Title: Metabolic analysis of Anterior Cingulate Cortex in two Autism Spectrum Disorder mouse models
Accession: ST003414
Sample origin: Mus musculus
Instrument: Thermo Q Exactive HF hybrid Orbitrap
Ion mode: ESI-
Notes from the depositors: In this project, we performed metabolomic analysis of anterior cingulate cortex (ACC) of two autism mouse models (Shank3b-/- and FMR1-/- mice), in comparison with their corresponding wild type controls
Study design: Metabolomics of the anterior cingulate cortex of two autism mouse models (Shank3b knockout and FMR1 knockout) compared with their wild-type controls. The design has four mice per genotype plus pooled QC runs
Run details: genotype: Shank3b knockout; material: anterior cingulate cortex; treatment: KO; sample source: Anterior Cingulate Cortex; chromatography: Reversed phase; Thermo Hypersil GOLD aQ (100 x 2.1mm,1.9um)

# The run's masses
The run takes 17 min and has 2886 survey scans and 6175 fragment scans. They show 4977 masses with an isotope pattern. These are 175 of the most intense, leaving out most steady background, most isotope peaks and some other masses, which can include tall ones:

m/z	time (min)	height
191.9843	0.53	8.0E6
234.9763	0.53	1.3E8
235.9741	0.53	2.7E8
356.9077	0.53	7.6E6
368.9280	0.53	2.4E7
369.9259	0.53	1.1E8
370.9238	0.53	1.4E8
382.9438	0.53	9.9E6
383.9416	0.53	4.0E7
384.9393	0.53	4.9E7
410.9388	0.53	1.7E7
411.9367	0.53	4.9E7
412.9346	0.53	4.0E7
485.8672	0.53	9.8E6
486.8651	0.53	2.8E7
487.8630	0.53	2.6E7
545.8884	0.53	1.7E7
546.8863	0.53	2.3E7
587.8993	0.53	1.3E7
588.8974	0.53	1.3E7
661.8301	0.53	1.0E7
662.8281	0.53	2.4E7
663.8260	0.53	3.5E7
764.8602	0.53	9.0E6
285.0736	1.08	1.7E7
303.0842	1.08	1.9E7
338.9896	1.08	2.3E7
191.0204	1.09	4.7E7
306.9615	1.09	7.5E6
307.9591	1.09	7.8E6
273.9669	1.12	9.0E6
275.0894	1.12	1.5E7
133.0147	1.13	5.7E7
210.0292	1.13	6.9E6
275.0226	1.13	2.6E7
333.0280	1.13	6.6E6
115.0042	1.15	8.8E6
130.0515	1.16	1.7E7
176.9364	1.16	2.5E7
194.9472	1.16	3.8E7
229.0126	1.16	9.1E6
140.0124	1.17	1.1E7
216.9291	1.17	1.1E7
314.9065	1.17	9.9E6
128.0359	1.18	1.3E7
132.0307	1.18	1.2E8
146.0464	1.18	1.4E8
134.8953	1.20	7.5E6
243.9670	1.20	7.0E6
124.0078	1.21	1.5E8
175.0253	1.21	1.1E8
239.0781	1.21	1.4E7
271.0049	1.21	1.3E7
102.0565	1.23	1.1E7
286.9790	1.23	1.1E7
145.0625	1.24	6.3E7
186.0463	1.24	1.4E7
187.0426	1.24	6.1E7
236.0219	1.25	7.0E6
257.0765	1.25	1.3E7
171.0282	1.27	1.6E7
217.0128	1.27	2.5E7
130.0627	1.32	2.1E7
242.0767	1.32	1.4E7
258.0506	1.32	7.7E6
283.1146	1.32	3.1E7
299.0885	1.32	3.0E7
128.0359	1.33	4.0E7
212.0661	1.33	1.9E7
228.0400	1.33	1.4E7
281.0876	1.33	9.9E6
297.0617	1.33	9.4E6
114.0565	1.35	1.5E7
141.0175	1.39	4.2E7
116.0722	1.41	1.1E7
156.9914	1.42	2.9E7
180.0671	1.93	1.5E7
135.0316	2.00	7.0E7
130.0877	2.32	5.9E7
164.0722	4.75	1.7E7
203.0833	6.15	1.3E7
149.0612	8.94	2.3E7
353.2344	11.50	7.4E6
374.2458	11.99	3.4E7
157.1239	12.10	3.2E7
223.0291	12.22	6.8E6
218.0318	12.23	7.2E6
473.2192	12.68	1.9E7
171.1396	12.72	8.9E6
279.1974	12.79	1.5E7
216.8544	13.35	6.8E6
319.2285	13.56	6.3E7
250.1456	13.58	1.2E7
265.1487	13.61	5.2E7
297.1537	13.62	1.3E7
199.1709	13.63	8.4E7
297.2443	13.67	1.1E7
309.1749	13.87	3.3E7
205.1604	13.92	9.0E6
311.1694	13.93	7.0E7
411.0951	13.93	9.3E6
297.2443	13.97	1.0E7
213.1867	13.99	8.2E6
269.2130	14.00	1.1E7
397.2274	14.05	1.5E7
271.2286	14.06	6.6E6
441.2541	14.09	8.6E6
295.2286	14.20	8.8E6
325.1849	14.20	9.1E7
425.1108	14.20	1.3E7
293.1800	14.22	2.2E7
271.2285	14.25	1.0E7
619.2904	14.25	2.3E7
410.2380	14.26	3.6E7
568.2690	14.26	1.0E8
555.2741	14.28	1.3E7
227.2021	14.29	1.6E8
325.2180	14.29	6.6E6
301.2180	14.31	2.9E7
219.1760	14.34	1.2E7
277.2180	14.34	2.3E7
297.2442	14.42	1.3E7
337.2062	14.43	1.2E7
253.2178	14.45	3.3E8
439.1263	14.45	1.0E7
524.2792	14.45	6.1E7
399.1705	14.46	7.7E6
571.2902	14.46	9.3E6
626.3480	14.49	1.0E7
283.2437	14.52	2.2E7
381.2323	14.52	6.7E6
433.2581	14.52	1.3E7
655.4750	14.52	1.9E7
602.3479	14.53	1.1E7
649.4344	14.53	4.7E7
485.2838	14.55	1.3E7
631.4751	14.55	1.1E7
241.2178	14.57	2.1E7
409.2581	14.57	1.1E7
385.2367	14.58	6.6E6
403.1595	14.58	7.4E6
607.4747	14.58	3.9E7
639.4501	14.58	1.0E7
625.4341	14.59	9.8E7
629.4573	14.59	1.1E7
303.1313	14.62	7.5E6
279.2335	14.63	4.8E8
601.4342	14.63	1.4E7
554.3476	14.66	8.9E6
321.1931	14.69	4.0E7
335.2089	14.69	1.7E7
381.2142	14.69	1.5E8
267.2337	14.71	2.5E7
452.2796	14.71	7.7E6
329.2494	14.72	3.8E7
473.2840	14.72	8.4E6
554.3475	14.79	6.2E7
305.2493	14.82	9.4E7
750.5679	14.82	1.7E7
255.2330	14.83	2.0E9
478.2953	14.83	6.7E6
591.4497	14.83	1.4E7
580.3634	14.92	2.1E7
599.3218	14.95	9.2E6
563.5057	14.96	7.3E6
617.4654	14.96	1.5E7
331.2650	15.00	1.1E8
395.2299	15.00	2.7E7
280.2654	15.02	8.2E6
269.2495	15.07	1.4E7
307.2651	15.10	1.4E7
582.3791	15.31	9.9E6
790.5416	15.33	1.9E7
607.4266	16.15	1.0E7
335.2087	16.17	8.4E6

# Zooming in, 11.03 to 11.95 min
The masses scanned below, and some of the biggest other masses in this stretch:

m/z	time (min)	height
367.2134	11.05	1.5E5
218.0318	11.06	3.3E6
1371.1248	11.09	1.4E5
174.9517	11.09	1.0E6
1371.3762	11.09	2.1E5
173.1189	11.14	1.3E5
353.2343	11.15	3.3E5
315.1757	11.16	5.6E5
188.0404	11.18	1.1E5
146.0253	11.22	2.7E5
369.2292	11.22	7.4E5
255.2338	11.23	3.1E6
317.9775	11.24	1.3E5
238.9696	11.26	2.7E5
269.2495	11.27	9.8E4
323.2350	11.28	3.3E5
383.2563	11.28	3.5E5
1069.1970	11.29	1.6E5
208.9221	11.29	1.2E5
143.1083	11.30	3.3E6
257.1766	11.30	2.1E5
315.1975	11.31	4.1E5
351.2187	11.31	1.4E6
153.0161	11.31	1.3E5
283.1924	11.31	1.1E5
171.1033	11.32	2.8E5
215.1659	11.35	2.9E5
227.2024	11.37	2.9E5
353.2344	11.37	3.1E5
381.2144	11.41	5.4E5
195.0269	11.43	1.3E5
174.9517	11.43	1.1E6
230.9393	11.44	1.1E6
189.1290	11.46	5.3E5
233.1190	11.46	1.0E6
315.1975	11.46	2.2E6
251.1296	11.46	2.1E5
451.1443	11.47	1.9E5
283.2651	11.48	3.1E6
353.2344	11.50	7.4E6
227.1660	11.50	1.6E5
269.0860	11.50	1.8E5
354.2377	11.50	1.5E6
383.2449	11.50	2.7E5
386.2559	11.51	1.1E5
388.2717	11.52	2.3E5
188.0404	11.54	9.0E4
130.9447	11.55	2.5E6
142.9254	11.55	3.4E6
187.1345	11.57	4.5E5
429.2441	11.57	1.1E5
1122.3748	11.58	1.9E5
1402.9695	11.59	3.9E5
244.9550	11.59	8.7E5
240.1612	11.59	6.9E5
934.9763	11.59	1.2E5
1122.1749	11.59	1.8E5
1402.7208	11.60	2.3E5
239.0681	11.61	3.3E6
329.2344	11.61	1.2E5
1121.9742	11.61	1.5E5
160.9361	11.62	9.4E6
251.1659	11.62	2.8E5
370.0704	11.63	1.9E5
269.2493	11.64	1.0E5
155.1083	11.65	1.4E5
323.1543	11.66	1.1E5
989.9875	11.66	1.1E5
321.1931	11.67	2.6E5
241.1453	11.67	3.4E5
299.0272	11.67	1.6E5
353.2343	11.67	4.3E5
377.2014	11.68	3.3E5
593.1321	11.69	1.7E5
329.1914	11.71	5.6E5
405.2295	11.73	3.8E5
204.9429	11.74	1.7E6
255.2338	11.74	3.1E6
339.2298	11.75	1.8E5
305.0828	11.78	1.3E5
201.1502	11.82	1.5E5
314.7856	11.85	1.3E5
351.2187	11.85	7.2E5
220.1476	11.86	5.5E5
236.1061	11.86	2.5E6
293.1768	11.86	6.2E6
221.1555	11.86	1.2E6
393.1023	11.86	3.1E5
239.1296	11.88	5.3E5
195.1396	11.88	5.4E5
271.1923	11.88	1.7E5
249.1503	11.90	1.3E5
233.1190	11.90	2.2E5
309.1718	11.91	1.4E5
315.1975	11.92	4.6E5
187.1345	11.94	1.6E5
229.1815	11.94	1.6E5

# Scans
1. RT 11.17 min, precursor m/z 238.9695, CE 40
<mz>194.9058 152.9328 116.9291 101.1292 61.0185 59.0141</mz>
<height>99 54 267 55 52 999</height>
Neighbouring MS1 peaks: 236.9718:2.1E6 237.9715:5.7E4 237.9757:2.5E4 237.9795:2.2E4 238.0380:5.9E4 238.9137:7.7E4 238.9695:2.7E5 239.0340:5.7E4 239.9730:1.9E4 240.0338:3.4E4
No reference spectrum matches. Candidate ion formulas, none certain: C6H7O6S2- 0.25.

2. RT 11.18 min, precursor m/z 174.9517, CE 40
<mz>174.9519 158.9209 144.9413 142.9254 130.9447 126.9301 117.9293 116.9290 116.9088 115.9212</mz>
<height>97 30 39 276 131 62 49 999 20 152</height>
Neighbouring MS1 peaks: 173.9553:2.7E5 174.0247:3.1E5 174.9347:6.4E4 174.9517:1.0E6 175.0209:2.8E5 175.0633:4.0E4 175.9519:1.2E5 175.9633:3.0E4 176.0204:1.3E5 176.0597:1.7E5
Likely inorganic or metal-containing ion. Estimated probability 0.80.

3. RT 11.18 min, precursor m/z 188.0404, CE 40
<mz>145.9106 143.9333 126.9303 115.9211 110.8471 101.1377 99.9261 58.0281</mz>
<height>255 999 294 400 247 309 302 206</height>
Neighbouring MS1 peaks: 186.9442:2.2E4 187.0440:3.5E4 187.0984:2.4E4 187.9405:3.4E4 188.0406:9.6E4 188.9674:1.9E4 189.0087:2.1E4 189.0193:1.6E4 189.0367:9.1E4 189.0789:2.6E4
Likely inorganic or metal-containing ion. Estimated probability 0.80.

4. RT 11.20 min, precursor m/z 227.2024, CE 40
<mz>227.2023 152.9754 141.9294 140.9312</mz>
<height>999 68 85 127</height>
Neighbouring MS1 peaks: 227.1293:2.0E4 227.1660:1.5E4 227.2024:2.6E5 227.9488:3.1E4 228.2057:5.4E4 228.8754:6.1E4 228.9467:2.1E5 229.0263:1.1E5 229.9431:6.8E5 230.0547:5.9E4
Composition C14H27O2-; not identified further.

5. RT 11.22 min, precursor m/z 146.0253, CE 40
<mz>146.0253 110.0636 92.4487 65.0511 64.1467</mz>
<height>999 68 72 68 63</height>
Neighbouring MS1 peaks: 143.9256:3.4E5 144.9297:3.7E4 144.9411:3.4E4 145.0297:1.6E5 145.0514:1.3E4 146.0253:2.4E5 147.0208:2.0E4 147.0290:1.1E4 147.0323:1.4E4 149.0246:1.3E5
Ion formula probably C8H4NO2-. A better scan would help confirm this.

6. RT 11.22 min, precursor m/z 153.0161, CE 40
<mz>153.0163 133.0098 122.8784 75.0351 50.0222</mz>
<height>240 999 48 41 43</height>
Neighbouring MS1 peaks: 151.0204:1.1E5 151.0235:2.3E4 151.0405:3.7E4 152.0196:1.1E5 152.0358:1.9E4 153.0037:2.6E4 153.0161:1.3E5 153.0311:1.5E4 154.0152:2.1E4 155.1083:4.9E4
Ion formula probably C8H3F2O-. Estimated probability 0.59.

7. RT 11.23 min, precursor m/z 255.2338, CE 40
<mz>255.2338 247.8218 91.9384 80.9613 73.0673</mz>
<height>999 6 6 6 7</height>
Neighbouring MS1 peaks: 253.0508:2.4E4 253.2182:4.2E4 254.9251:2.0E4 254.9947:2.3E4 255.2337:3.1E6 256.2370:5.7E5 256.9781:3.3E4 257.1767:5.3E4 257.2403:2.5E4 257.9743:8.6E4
Ion formula probably C16H31O2-.

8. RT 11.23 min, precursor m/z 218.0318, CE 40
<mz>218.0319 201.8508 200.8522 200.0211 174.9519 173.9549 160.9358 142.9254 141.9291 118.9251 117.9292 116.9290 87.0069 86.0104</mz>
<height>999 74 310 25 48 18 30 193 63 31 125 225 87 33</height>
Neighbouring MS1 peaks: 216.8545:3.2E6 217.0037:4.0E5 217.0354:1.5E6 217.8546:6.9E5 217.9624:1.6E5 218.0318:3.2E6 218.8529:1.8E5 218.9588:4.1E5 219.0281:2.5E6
Likely inorganic or metal-containing ion. Estimated probability 0.80.

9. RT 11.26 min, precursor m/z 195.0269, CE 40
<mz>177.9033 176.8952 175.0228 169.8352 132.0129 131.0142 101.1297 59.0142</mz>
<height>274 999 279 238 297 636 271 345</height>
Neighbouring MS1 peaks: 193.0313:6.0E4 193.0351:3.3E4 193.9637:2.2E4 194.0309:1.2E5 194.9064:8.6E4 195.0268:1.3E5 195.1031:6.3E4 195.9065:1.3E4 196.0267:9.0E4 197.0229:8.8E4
Likely inorganic or metal-containing ion. A better scan would help confirm this. Estimated probability 0.78. The spectrum may be mixed.

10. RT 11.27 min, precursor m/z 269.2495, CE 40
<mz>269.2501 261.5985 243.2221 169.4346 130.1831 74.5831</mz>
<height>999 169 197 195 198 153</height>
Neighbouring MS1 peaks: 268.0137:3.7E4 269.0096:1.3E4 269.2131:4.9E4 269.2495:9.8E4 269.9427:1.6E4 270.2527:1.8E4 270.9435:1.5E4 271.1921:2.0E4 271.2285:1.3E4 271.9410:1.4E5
Composition C17H33O2-; not identified further. A better scan would help confirm this.

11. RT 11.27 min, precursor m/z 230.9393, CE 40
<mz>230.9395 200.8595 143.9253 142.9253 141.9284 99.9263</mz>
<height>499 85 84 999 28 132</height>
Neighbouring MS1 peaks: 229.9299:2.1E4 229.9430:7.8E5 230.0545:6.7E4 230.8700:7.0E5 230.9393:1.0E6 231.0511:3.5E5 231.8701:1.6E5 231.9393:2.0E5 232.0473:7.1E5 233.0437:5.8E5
Likely inorganic or metal-containing ion. Estimated probability 0.80. The spectrum may be mixed.

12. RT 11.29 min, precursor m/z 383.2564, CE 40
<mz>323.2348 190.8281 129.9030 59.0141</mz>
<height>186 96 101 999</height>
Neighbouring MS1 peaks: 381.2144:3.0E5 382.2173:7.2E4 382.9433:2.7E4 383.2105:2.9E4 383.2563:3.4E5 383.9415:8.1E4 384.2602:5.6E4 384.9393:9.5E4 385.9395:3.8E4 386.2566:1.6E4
Ion formula probably C20H35N2O5-. Estimated probability 0.64.
Assigned peaks:
- 323.2348: C18H31N2O3- (C2H4O2 lost)
- 59.0141: C2H3O2-

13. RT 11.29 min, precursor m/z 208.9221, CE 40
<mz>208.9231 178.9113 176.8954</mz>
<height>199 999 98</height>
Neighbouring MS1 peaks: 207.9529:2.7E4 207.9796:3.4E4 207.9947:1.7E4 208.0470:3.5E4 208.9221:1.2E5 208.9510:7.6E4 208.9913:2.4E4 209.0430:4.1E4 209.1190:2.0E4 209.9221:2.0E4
Likely inorganic or metal-containing ion. A better scan would help confirm this. Estimated probability 0.78. The spectrum may be mixed.

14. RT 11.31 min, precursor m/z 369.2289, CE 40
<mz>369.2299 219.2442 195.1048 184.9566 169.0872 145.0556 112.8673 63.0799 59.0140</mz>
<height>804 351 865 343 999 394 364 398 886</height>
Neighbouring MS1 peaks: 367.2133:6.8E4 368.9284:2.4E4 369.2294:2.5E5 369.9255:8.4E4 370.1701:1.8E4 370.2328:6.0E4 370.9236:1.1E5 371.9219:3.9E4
Composition C20H33O6-; not identified further. A better scan would help confirm this. Much of the strong signal is not assigned to this ion.

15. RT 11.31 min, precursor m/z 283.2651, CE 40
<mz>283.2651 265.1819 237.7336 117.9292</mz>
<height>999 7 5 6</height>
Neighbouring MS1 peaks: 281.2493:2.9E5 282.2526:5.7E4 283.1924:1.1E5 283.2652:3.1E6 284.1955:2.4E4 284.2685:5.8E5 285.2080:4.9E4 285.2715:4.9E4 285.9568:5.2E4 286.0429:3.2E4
Composition C18H35O2-; not identified further.

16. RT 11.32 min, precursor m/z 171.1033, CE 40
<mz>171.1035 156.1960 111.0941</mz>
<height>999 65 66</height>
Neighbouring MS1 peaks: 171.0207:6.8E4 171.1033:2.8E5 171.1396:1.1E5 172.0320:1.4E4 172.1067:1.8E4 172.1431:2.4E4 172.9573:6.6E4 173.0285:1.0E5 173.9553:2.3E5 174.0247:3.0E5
Composition C9H15O3-; not identified further. A better scan would help confirm this.

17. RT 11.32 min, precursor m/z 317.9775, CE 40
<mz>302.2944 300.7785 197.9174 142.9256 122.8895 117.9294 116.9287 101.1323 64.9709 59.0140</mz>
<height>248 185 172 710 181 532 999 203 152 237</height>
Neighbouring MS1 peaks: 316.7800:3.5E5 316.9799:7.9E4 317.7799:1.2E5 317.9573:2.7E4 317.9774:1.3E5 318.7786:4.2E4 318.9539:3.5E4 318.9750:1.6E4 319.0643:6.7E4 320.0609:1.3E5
Likely inorganic or metal-containing ion. Estimated probability 0.80. The spectrum may be mixed.

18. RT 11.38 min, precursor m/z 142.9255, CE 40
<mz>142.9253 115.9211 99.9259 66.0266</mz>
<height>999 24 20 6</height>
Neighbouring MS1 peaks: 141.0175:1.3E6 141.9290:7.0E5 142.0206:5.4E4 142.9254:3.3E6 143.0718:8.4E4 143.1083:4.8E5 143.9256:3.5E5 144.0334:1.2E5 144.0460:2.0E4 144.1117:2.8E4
Ion formula probably C3BrN2-. A better scan would help confirm this.

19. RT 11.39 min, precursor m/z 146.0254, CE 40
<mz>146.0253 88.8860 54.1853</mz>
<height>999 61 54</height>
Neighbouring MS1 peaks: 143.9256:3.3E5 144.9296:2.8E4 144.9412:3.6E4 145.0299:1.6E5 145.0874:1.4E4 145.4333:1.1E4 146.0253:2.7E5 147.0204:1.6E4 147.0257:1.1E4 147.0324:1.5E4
Ion formula probably C8H4NO2-. A better scan would help confirm this.

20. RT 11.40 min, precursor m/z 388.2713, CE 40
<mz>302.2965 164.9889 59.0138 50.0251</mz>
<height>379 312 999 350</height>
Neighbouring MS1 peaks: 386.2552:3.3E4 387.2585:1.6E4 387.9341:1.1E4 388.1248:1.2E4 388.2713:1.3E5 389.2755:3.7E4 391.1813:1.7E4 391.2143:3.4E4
Ion formula probably C20H38NO6-. Estimated probability 0.72.
Assigned peaks:
- 59.0138: C2H3O2-

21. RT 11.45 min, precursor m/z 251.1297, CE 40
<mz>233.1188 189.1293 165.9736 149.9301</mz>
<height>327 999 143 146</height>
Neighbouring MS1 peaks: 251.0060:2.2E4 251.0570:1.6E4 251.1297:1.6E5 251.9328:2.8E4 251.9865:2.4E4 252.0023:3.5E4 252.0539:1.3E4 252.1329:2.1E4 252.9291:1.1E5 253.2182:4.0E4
Ion C14H19O4-, likely [M-H]- of C14H20O4; structure open. Estimated probability 0.89.
Assigned peaks:
- 233.1188: C14H17O3- (H2O lost)
- 189.1293: C13H17O- (CH2O3 lost)

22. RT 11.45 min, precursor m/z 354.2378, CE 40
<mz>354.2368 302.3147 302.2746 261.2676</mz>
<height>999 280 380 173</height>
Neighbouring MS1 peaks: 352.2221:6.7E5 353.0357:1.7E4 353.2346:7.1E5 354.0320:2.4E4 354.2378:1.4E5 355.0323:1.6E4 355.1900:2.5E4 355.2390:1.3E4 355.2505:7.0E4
Composition C20H33O5-; not identified further. What was isolated is the M+1 isotope of that ion.

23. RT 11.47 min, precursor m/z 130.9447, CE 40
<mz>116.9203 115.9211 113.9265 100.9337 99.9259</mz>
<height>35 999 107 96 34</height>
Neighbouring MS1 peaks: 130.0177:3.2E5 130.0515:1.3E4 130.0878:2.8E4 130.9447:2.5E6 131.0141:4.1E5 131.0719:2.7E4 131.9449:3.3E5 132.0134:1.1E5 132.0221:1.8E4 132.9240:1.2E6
Likely inorganic or metal-containing ion. Estimated probability 0.80.

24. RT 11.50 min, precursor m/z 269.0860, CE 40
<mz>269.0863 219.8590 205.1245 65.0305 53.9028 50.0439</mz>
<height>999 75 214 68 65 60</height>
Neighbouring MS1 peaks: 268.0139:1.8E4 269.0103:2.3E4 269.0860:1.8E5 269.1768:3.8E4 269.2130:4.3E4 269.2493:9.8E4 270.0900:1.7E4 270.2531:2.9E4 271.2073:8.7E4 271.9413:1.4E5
Ion formula probably C13H17O4S-. A better scan would help confirm this. The spectrum may be mixed.

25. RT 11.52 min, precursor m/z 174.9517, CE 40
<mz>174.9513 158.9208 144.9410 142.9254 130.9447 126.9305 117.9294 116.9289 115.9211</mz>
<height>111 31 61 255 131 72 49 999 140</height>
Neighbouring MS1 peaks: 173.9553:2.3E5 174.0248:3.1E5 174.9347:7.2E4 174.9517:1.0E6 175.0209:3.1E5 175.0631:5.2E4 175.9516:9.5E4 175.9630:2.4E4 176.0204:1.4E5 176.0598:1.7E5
Likely inorganic or metal-containing ion. Estimated probability 0.80.

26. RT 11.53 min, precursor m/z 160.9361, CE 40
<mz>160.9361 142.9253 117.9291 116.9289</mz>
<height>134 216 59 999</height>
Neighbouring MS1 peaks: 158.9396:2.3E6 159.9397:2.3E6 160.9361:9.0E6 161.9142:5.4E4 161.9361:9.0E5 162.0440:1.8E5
Likely inorganic or metal-containing ion. Estimated probability 0.80.

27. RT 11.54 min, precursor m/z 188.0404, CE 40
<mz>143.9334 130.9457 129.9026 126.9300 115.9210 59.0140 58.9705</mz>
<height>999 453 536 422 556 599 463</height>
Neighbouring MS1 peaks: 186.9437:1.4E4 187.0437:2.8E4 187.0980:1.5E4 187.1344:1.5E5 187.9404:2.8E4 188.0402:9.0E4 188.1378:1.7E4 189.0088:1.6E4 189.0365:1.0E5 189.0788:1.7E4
Likely inorganic or metal-containing ion. Estimated probability 0.80.

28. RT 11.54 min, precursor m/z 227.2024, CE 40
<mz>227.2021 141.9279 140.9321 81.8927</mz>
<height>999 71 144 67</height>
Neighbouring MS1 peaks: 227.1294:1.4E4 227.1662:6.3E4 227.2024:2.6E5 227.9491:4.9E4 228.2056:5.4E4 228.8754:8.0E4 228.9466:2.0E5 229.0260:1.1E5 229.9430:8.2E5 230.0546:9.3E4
Composition C14H27O2-; not identified further.

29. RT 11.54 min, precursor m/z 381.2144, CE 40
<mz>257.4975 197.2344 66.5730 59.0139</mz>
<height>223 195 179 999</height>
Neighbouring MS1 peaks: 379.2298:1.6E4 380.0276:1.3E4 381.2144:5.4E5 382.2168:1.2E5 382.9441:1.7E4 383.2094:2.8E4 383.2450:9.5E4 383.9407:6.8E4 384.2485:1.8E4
Ion formula probably C17H33O9-. A better scan would help confirm this. Estimated probability 0.82.
Assigned peaks:
- 59.0139: C2H3O2-

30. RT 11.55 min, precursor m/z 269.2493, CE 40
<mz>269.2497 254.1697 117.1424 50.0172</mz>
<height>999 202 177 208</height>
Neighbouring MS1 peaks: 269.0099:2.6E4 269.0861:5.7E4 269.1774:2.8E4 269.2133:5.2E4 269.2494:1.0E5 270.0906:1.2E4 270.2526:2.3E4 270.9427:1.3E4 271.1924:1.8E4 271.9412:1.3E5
Ion formula probably C17H33O2-. The spectrum may be mixed.

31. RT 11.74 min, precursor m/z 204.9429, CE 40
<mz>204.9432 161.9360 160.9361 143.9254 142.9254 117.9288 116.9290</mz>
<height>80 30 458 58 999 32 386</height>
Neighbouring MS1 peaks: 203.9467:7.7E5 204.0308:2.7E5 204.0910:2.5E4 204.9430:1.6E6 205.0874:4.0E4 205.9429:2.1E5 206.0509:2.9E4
Likely inorganic or metal-containing ion. Estimated probability 0.80.

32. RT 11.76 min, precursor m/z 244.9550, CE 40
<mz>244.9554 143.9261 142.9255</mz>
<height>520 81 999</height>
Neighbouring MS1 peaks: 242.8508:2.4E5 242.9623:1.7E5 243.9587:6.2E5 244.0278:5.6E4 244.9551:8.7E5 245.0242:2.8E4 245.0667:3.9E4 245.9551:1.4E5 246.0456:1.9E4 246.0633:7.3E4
Likely inorganic or metal-containing ion. Estimated probability 0.65.

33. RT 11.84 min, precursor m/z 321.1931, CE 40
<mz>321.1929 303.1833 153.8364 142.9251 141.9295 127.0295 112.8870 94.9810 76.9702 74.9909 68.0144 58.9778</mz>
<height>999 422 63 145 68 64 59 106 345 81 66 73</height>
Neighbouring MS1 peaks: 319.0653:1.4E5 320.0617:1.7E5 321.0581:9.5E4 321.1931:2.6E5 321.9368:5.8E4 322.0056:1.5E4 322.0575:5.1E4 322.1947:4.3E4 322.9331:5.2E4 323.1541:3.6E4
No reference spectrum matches. No confident formula. Mass differences fit H2O to 303.1833.

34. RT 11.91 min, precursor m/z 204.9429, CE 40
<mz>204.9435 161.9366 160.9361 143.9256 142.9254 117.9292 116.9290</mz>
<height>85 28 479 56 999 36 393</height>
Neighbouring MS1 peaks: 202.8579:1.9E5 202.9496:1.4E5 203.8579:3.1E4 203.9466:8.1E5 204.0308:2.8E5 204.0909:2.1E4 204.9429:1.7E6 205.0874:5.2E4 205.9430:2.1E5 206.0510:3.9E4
Likely inorganic or metal-containing ion. Estimated probability 0.80.

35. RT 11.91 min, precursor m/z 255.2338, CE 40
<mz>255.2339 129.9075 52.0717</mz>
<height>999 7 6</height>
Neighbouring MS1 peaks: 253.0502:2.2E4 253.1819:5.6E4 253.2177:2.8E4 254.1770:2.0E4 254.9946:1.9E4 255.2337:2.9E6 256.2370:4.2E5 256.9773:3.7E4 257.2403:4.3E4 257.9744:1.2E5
Composition C16H31O2-; not identified further. A better scan would help confirm this.

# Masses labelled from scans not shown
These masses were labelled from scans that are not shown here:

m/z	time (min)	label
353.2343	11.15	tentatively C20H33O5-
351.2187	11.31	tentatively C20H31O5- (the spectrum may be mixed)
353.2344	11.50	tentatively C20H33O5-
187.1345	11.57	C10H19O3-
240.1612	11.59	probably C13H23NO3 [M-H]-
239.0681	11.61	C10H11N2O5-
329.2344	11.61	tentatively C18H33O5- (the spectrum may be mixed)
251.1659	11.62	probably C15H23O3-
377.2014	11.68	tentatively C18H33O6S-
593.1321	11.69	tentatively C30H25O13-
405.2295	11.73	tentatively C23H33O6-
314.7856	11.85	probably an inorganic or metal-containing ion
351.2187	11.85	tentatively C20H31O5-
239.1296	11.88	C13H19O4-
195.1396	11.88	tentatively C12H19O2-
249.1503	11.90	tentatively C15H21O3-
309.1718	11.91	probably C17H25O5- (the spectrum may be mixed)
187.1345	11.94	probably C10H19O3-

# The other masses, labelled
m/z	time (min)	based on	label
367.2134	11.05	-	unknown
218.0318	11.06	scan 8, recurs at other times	probably an inorganic or metal-containing ion (perhaps background, or a peak's tail)
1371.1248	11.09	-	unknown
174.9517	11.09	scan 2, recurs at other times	probably an inorganic or metal-containing ion (perhaps background, or a peak's tail)
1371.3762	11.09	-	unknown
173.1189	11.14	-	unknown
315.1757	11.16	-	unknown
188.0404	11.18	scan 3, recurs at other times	probably an inorganic or metal-containing ion (perhaps background, or a peak's tail)
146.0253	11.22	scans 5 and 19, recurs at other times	tentatively C8H4NO2- (perhaps background, or a peak's tail)
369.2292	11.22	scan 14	probably C20H33O6- (the spectrum may be mixed)
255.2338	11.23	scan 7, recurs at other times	tentatively C16H31O2- (perhaps background, or a peak's tail)
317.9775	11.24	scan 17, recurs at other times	probably an inorganic or metal-containing ion (perhaps background, or a peak's tail)
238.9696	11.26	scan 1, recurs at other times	unknown (perhaps background, or a peak's tail)
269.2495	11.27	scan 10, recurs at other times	probably C17H33O2- (perhaps background, or a peak's tail)
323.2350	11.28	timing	probably an in-source fragment of the molecule that gives 383.2563 (tentatively C20H35N2O5-)
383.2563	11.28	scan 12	tentatively C20H35N2O5-
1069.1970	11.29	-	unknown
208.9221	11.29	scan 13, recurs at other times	probably an inorganic or metal-containing ion (perhaps background, or a peak's tail)
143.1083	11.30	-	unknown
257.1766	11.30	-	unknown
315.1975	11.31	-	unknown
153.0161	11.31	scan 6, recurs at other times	tentatively C8H3F2O- (perhaps background, or a peak's tail)
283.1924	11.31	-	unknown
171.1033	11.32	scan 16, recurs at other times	probably C9H15O3- (perhaps background, or a peak's tail)
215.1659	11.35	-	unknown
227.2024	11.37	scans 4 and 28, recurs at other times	probably C14H27O2- (perhaps background, or a peak's tail)
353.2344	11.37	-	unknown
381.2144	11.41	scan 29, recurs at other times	tentatively C17H33O9- (perhaps background, or a peak's tail)
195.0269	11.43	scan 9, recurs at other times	probably an inorganic or metal-containing ion (perhaps background, or a peak's tail)
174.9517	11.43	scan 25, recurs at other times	probably an inorganic or metal-containing ion (perhaps background, or a peak's tail)
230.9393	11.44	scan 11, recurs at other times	probably an inorganic or metal-containing ion (perhaps background, or a peak's tail)
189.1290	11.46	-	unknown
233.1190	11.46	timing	probably [M-H-H2O]- of the molecule that gives 251.1296 (C14H20O4)
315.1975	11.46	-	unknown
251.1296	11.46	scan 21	probably C14H20O4 [M-H]-
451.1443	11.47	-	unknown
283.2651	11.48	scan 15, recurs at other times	probably C18H35O2- (perhaps background, or a peak's tail)
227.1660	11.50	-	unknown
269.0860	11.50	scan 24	tentatively C13H17O4S- (the spectrum may be mixed)
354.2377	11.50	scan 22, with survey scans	probably an isotope peak of 353.2344
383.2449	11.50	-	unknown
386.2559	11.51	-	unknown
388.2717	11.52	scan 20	tentatively C20H38NO6-
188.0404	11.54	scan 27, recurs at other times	probably an inorganic or metal-containing ion (perhaps background, or a peak's tail)
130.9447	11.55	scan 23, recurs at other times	probably an inorganic or metal-containing ion (perhaps background, or a peak's tail)
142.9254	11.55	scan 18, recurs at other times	tentatively C3BrN2- (perhaps background, or a peak's tail)
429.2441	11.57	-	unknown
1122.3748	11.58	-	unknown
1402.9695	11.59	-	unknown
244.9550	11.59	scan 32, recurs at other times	probably an inorganic or metal-containing ion (perhaps background, or a peak's tail)
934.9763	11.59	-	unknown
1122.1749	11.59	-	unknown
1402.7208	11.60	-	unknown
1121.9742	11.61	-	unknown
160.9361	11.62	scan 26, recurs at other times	probably an inorganic or metal-containing ion (perhaps background, or a peak's tail)
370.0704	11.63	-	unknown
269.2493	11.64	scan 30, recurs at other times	tentatively C17H33O2- (the spectrum may be mixed) (perhaps background, or a peak's tail)
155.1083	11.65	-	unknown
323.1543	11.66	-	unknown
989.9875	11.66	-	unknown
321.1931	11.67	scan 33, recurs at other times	unknown (perhaps background, or a peak's tail)
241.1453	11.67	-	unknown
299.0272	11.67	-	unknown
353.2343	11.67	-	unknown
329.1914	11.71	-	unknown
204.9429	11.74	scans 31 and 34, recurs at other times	probably an inorganic or metal-containing ion (perhaps background, or a peak's tail)
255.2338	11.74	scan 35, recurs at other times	probably C16H31O2- (perhaps background, or a peak's tail)
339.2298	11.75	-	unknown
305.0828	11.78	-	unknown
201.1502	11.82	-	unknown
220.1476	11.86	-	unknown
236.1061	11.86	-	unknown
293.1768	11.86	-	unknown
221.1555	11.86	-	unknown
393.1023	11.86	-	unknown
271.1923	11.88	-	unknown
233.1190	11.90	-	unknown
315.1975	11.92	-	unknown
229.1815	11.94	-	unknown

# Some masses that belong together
- At 11.46 min, 2 masses probably come from one molecule, C14H20O4: 251.1296 [M-H]- and 233.1190 [M-H-H2O]-.